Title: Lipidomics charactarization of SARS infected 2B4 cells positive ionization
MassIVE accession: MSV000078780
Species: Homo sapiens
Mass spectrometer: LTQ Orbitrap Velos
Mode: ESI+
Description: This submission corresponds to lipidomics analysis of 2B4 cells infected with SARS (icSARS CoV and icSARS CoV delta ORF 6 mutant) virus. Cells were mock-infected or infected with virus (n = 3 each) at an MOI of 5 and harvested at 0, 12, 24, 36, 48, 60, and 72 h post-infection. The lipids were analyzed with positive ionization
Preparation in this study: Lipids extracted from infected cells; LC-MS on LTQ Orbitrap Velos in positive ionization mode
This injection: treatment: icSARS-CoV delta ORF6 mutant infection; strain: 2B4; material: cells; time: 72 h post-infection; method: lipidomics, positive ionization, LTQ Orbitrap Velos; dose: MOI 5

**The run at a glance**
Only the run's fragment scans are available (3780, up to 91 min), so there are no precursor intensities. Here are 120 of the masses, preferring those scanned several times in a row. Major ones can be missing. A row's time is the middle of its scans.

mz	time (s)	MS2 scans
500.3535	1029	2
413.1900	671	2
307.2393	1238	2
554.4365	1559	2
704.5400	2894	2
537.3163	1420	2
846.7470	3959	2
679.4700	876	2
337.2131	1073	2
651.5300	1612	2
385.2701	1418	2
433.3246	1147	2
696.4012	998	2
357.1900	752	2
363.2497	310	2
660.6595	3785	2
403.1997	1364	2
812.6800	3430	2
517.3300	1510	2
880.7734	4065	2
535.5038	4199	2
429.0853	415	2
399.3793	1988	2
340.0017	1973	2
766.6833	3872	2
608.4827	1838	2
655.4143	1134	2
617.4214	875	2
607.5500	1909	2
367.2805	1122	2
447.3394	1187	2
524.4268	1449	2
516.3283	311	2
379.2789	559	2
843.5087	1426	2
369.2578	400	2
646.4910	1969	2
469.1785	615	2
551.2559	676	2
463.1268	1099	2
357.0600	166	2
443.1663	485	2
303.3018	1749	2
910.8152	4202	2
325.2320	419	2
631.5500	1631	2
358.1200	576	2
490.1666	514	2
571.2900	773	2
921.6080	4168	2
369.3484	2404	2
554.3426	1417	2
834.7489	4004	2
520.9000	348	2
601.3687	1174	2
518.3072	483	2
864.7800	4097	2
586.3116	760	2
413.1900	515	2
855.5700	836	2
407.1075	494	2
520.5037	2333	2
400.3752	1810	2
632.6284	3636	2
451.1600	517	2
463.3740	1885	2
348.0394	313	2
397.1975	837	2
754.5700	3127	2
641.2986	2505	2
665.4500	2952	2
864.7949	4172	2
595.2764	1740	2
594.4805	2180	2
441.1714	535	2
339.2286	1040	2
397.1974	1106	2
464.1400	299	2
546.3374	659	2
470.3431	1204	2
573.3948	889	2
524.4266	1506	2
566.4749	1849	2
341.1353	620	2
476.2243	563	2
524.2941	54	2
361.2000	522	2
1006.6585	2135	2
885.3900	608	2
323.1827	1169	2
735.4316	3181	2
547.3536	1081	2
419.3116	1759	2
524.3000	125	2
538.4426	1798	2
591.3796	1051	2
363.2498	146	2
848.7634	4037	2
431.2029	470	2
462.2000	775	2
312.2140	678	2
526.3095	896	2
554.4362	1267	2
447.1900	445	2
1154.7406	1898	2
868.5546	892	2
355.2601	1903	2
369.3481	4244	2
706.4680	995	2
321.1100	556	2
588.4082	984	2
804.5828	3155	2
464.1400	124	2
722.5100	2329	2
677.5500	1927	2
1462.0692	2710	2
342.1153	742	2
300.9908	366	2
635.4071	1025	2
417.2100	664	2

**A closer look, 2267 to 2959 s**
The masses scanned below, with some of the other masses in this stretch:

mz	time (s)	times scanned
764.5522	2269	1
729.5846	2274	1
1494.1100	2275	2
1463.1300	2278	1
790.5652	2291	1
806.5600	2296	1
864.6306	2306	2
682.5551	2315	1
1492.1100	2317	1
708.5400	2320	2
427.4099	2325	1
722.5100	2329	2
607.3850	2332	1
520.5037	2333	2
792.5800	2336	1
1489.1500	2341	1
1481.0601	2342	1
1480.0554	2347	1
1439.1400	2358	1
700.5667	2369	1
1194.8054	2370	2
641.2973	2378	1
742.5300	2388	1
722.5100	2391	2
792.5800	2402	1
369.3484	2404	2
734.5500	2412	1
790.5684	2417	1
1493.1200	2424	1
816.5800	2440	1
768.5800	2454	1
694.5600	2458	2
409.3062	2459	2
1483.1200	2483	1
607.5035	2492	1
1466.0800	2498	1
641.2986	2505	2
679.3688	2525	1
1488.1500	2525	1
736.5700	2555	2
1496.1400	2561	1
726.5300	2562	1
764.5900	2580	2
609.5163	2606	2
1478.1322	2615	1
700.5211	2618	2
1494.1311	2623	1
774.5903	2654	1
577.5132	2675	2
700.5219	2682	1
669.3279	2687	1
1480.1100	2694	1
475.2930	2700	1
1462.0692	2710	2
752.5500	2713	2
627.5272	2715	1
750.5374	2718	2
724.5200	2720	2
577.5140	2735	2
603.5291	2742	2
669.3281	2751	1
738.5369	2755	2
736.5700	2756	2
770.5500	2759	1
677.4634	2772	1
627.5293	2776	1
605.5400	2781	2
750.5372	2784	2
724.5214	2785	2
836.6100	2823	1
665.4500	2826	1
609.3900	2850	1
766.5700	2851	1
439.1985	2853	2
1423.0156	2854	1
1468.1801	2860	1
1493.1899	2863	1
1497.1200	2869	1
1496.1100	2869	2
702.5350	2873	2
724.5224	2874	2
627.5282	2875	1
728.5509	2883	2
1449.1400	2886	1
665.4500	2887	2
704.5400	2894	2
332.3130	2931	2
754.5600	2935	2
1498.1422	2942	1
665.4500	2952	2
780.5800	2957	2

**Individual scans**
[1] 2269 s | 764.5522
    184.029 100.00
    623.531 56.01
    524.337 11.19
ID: Tentative composition C44H79NO7P+.

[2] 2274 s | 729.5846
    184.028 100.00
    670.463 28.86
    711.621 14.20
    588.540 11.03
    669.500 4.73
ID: Probably SM 36:2;O2, C41H81N2O6P, as [M+H]+. A better scan would help confirm this.
Peaks:
- 184.028: C8H9O3P+•

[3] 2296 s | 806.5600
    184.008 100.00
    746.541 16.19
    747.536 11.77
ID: Tentative composition C46H81NO8P+. A better scan would help confirm this.

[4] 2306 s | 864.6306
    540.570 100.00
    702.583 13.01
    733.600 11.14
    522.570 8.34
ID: Ion formula C46H90NO13+; adduct and structure open. A better scan would help confirm this.

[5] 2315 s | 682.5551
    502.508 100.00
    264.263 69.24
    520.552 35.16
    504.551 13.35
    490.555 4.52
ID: Reads as inorganic or metal-containing ion.

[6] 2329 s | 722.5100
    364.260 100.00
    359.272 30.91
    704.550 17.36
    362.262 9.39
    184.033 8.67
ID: Tentative composition C41H73NO7P+.
Peaks:
- 364.260: C25H34NO+
- 359.272: C27H35+

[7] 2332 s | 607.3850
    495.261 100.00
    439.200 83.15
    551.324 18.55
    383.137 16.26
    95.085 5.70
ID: Ion C38H56O4P+, likely [M+H]+ of C38H55O4P; structure open. Class: Organic phosphoric acids and derivatives.
Peaks:
- 551.324: C34H48O4P+ loss of C4H8
- 495.261: C30H40O4P+
- 439.200: C26H32O4P+
- 383.137: C22H24O4P+
- 95.085: C7H11+
Possible structures for C38H55O4P [M+H]+ (probability):
- CC(C)(C)c1ccc(OP(=O)(Oc2ccc(C(C)(C)C)cc2C(C)(C)C)Oc2ccc(C(C)(C)C)cc2C(C)(C)C)cc1 (in silico): 16%
- (2-tert-butylphenyl) bis(2,4-ditert-butylphenyl) phosphate, CC(C)(C)c1ccc(OP(=O)(Oc2ccccc2C(C)(C)C)Oc2ccc(C(C)(C)C)cc2C(C)(C)C)c(C(C)(C)C)c1: 4%
- something else: 80%

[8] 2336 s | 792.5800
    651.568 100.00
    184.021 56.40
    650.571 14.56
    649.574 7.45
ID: Tentative composition C46H83NO7P+. A better scan would help confirm this.
Peaks:
- 651.568: C44H75O3+

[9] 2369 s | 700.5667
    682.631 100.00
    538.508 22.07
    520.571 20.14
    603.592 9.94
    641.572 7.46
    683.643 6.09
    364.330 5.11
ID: Tentative composition C40H78NO8+. Some main peaks are unassigned, so the spectrum may be mixed.

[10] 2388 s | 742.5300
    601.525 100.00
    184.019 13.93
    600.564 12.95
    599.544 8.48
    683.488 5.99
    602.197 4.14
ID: Tentative composition C39H78NNaO8P+. A better scan would help confirm this.

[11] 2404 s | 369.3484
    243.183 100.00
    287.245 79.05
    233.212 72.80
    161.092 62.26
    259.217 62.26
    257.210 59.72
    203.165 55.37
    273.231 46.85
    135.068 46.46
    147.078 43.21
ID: Ion formula C27H45+; adduct and structure open. A better scan would help confirm this. Some main peaks are unassigned, so the spectrum may be mixed.

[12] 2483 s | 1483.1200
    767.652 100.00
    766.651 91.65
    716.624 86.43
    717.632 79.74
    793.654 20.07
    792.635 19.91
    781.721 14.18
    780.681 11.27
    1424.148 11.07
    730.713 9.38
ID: Tentative composition C81H162NO17P2+. Some main peaks are unassigned, so the spectrum may be mixed.

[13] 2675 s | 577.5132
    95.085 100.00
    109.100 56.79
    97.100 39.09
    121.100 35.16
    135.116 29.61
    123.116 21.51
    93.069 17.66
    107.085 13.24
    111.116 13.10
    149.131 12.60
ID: Ion C37H69O4+, likely [M+H-H2O]+ of C37H70O5; structure open. Class: Glycerolipids.
Peaks:
- 149.131: C11H17+
- 135.116: C10H15+
- 123.116: C9H15+
- 121.100: C9H13+
- 111.116: C8H15+
- 109.100: C8H13+
- 107.085: C8H11+
- 97.100: C7H13+
- 95.085: C7H11+
- 93.069: C7H9+

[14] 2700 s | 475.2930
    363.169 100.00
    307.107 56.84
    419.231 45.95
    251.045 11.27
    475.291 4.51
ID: Ion C28H44O4P+, likely [M+H]+ of C28H43O4P; structure open. Class: Organic phosphoric acids and derivatives.
Peaks:
- 475.291: precursor
- 419.231: C24H36O4P+ loss of C4H8
- 363.169: C20H28O4P+
- 307.107: C16H20O4P+
- 251.045: C12H12O4P+
Possible structures for C28H43O4P [M+H]+ (probability):
- bis(2,4-ditert-butylphenyl) hydrogen phosphate, CC(C)(C)c1ccc(OP(=O)(O)Oc2ccc(C(C)(C)C)cc2C(C)(C)C)c(C(C)(C)C)c1: 36%
- something else: 64%

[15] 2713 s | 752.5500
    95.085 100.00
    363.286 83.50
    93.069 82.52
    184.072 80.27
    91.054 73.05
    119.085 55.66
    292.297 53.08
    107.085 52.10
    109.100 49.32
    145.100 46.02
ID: Formula only (level 4): ion C43H79NO7P+; adduct uncertain.
Peaks:
- 363.286: C23H39O3+
- 292.297: C20H38N+
- 184.072: C5H15NO4P+
- 145.100: C11H13+
- 119.085: C9H11+
- 109.100: C8H13+
- 107.085: C8H11+
- 95.085: C7H11+
- 93.069: C7H9+
- 91.054: C7H7+

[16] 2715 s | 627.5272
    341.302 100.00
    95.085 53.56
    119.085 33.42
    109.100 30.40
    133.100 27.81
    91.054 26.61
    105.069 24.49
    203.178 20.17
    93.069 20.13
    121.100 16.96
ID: Ion C41H71O4+, likely [M+H-H2O]+ of C41H72O5; structure open. Class: Glycerolipids.
Peaks:
- 341.302: C21H41O3+
- 203.178: C15H23+
- 133.100: C10H13+
- 121.100: C9H13+
- 119.085: C9H11+
- 109.100: C8H13+
- 105.069: C8H9+
- 95.085: C7H11+
- 93.069: C7H9+
- 91.054: C7H7+

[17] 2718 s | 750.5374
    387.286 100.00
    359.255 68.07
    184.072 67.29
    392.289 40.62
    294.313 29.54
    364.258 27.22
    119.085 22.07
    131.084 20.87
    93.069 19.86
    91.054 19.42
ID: Ion formula C43H77NO7P+; adduct and structure open. Class: Glycerophospholipids.
Peaks:
- 392.289: C20H43NO4P+
- 387.286: C25H39O3+
- 364.258: C18H39NO4P+
- 359.255: C23H35O3+
- 294.313: C20H40N+
- 184.072: C5H15NO4P+
- 131.084: C10H11+
- 119.085: C9H11+
- 93.069: C7H9+
- 91.054: C7H7+

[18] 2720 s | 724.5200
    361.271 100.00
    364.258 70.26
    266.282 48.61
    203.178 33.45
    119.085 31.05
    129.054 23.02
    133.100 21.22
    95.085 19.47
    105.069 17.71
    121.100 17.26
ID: Ion formula C41H75NO7P+; adduct and structure open. Class: Glycerophospholipids.
Peaks:
- 364.258: C18H39NO4P+
- 361.271: C23H37O3+
- 266.282: C18H36N+
- 203.178: C15H23+
- 133.100: C10H13+
- 129.054: C6H9O3+
- 121.100: C9H13+
- 119.085: C9H11+
- 105.069: C8H9+
- 95.085: C7H11+

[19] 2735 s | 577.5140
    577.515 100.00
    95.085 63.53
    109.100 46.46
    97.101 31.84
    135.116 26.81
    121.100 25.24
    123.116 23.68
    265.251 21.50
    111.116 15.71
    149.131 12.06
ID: Ion formula C37H69O4+; adduct and structure open. Class: Glycerolipids.
Peaks:
- 577.515: precursor
- 265.251: C18H33O+
- 149.131: C11H17+
- 135.116: C10H15+
- 123.116: C9H15+
- 121.100: C9H13+
- 111.116: C8H15+
- 109.100: C8H13+
- 97.101: C7H13+
- 95.085: C7H11+

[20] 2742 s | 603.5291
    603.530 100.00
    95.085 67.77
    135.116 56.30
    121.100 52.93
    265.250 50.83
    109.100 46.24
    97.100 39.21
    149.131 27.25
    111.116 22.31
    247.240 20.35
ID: Ion C39H71O4+, likely [M+H-H2O]+ of C39H72O5; structure open. Class: Glycerolipids.
Peaks:
- 603.530: precursor
- 265.250: C18H33O+
- 247.240: C18H31+
- 149.131: C11H17+
- 135.116: C10H15+
- 121.100: C9H13+
- 111.116: C8H15+
- 109.100: C8H13+
- 97.100: C7H13+
- 95.085: C7H11+

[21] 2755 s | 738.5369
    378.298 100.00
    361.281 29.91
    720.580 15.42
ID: A weak lead: PC 34:3, C42H78NO8P, [M+H-H2O]+. A better scan would help confirm this.
Peaks:
- 378.298: C23H40NO3+

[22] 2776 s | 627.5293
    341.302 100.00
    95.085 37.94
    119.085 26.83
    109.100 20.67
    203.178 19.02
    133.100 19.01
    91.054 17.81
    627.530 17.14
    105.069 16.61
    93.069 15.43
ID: Ion C41H71O4+, likely [M+H-H2O]+ of C41H72O5; structure open. Class: Glycerolipids.
Peaks:
- 627.530: precursor
- 341.302: C21H41O3+
- 203.178: C15H23+
- 133.100: C10H13+
- 119.085: C9H11+
- 109.100: C8H13+
- 105.069: C8H9+
- 95.085: C7H11+
- 93.069: C7H9+
- 91.054: C7H7+

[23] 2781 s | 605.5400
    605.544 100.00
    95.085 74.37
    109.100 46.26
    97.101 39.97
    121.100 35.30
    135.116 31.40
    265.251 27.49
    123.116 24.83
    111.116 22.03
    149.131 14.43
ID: Low-mass fragments fit 149.131 C11H17+, 135.116 C10H15+, 123.116 C9H15+, 121.100 C9H13+, 111.116 C8H15+, 109.100 C8H13+, 97.101 C7H13+, 95.085 C7H11+. Ranked ion formulas (unconfirmed): C34H73N2O6+, score 0.22. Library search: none.

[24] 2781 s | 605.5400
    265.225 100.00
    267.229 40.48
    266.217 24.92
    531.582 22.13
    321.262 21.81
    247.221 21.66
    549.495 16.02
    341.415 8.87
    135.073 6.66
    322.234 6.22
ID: Ranked ion formulas (unconfirmed): C34H73N2O6+, score 0.09. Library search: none.

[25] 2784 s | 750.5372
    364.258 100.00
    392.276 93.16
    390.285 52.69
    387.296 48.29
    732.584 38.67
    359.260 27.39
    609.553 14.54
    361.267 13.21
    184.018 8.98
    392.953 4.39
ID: Tentative composition C43H77NO7P+.
Peaks:
- 392.276: C23H38NO4+
- 364.258: C18H39NO4P+

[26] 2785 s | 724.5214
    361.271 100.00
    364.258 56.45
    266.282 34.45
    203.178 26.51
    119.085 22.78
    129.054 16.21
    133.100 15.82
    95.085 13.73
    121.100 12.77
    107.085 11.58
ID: Ion formula C41H75NO7P+; adduct and structure open. Class: Glycerophospholipids.
Peaks:
- 364.258: C18H39NO4P+
- 361.271: C23H37O3+
- 266.282: C18H36N+
- 203.178: C15H23+
- 133.100: C10H13+
- 129.054: C6H9O3+
- 121.100: C9H13+
- 119.085: C9H11+
- 107.085: C8H11+
- 95.085: C7H11+

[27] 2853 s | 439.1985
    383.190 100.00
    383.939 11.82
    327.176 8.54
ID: Tentative composition C26H32O4P+. A better scan would help confirm this. Some main peaks are unassigned, so the spectrum may be mixed.

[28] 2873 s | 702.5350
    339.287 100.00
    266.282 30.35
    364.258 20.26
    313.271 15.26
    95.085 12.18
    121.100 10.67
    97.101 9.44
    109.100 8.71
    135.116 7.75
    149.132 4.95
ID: Ion C39H77NO7P+, likely [M+H]+ of C39H76NO7P; structure open. Class: Glycerophospholipids.
Peaks:
- 364.258: C18H39NO4P+
- 339.287: C21H39O3+
- 313.271: C19H37O3+
- 266.282: C18H36N+
- 149.132: C11H17+
- 135.116: C10H15+
- 121.100: C9H13+
- 109.100: C8H13+
- 97.101: C7H13+
- 95.085: C7H11+

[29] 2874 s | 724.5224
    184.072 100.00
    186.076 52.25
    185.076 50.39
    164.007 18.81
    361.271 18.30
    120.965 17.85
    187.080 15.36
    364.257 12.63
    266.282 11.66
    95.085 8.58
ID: Ion formula C41H75NO7P+; adduct and structure open.

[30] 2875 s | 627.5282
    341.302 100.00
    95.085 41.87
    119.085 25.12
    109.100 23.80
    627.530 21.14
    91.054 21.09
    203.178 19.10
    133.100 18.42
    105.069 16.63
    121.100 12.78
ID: Ion C41H71O4+, likely [M+H-H2O]+ of C41H72O5; structure open. Class: Glycerolipids.
Peaks:
- 627.530: precursor
- 341.302: C21H41O3+
- 203.178: C15H23+
- 133.100: C10H13+
- 121.100: C9H13+
- 119.085: C9H11+
- 109.100: C8H13+
- 105.069: C8H9+
- 95.085: C7H11+
- 91.054: C7H7+

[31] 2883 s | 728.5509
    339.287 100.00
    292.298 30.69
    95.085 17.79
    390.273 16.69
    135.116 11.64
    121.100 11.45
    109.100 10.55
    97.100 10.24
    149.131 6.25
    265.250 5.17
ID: Ion C41H79NO7P+, likely [M+H]+ of C41H78NO7P; structure open. Class: Glycerophospholipids.
Peaks:
- 390.273: C20H41NO4P+
- 339.287: C21H39O3+
- 292.298: C20H38N+
- 265.250: C18H33O+
- 149.131: C11H17+
- 135.116: C10H15+
- 121.100: C9H13+
- 109.100: C8H13+
- 97.100: C7H13+
- 95.085: C7H11+

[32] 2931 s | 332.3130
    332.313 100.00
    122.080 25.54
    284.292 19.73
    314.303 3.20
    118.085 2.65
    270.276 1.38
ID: Tentative composition C19H42NO3+.
Peaks:
- 332.313: precursor
- 314.303: C19H40NO2+ loss of H2O
- 284.292: C18H38NO+ loss of CH4O2
- 270.276: C17H36NO+ loss of C2H6O2
- 122.080: C4H12NO3+
- 118.085: C5H12NO2+

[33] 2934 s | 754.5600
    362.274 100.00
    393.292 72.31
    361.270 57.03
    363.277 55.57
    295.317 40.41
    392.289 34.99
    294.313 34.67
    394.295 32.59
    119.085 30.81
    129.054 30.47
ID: Low-mass fragments fit 129.054 C6H9O3+, 119.085 C9H11+. No confident formula. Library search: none.

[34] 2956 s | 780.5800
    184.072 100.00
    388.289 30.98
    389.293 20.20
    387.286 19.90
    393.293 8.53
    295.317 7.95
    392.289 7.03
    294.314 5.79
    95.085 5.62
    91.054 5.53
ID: Low-mass fragments fit 95.085 C7H11+, 91.054 C7H7+. No confident formula. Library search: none.

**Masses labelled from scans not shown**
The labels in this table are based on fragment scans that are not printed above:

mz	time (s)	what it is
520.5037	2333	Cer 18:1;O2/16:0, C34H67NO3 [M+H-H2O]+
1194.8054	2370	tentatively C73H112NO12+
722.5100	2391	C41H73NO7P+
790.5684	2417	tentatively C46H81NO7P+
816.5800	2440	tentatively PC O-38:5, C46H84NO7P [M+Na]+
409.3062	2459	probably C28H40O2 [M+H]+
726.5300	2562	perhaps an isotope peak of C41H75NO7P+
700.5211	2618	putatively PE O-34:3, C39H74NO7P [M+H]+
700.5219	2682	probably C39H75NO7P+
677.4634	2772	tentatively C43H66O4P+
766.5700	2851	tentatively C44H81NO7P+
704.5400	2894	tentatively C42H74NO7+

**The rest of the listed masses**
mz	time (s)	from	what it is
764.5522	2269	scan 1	tentatively C44H79NO7P+
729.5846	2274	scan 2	likely SM 36:2;O2, C41H81N2O6P [M+H]+
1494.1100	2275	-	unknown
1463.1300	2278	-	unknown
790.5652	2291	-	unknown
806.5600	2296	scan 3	tentatively C46H81NO8P+
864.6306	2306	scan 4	probably C46H90NO13+
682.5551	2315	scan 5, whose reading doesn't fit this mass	unknown
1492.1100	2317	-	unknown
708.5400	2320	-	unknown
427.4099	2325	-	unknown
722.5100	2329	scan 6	tentatively C41H73NO7P+
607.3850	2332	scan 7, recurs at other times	probably C38H55O4P [M+H]+ (perhaps background, or a peak's tail)
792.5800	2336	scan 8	tentatively C46H83NO7P+
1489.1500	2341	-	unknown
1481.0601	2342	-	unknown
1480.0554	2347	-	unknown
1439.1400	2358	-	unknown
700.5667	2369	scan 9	tentatively C40H78NO8+ (the spectrum may be mixed)
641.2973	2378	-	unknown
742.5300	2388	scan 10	tentatively C39H78NNaO8P+
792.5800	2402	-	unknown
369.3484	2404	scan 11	probably C27H45+ (the spectrum may be mixed)
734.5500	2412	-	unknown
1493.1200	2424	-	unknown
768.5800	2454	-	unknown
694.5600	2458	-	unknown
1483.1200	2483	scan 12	tentatively C81H162NO17P2+ (the spectrum may be mixed)
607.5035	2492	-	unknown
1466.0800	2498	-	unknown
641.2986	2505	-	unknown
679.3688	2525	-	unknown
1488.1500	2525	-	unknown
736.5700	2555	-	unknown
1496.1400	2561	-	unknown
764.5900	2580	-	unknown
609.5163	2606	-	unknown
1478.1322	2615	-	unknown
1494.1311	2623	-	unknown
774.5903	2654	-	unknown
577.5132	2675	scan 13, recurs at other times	probably C37H70O5 [M+H-H2O]+ (perhaps background, or a peak's tail)
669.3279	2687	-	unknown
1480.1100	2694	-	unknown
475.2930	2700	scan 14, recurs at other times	probably C28H43O4P [M+H]+ (perhaps background, or a peak's tail)
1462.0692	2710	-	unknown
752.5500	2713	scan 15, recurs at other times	C43H79NO7P+ (perhaps background, or a peak's tail)
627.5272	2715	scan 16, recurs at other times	probably C41H72O5 [M+H-H2O]+ (perhaps background, or a peak's tail)
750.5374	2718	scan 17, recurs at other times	C43H77NO7P+ (perhaps background, or a peak's tail)
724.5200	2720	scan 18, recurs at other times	C41H75NO7P+ (perhaps background, or a peak's tail)
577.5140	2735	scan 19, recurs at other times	C37H69O4+ (perhaps background, or a peak's tail)
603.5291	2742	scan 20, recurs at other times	probably C39H72O5 [M+H-H2O]+ (perhaps background, or a peak's tail)
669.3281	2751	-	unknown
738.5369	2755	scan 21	tentatively PC 34:3, C42H78NO8P [M+H-H2O]+
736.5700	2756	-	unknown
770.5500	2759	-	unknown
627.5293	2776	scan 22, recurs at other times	probably C41H72O5 [M+H-H2O]+ (perhaps background, or a peak's tail)
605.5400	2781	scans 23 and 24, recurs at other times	unknown (perhaps background, or a peak's tail)
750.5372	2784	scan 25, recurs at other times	tentatively C43H77NO7P+ (perhaps background, or a peak's tail)
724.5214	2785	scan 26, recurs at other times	C41H75NO7P+ (perhaps background, or a peak's tail)
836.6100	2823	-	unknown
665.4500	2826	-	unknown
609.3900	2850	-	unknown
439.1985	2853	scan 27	tentatively C26H32O4P+ (the spectrum may be mixed)
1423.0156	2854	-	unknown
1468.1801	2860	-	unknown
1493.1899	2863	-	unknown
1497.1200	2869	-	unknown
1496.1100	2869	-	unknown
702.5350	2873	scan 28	probably C39H76NO7P [M+H]+
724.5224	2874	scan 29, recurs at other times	probably C41H75NO7P+ (perhaps background, or a peak's tail)
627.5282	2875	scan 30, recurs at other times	probably C41H72O5 [M+H-H2O]+ (perhaps background, or a peak's tail)
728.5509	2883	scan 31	probably C41H78NO7P [M+H]+
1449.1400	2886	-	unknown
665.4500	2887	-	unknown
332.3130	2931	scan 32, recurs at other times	tentatively C19H42NO3+ (perhaps background, or a peak's tail)
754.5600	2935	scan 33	unknown
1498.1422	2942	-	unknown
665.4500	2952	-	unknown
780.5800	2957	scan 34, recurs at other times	unknown (perhaps background, or a peak's tail)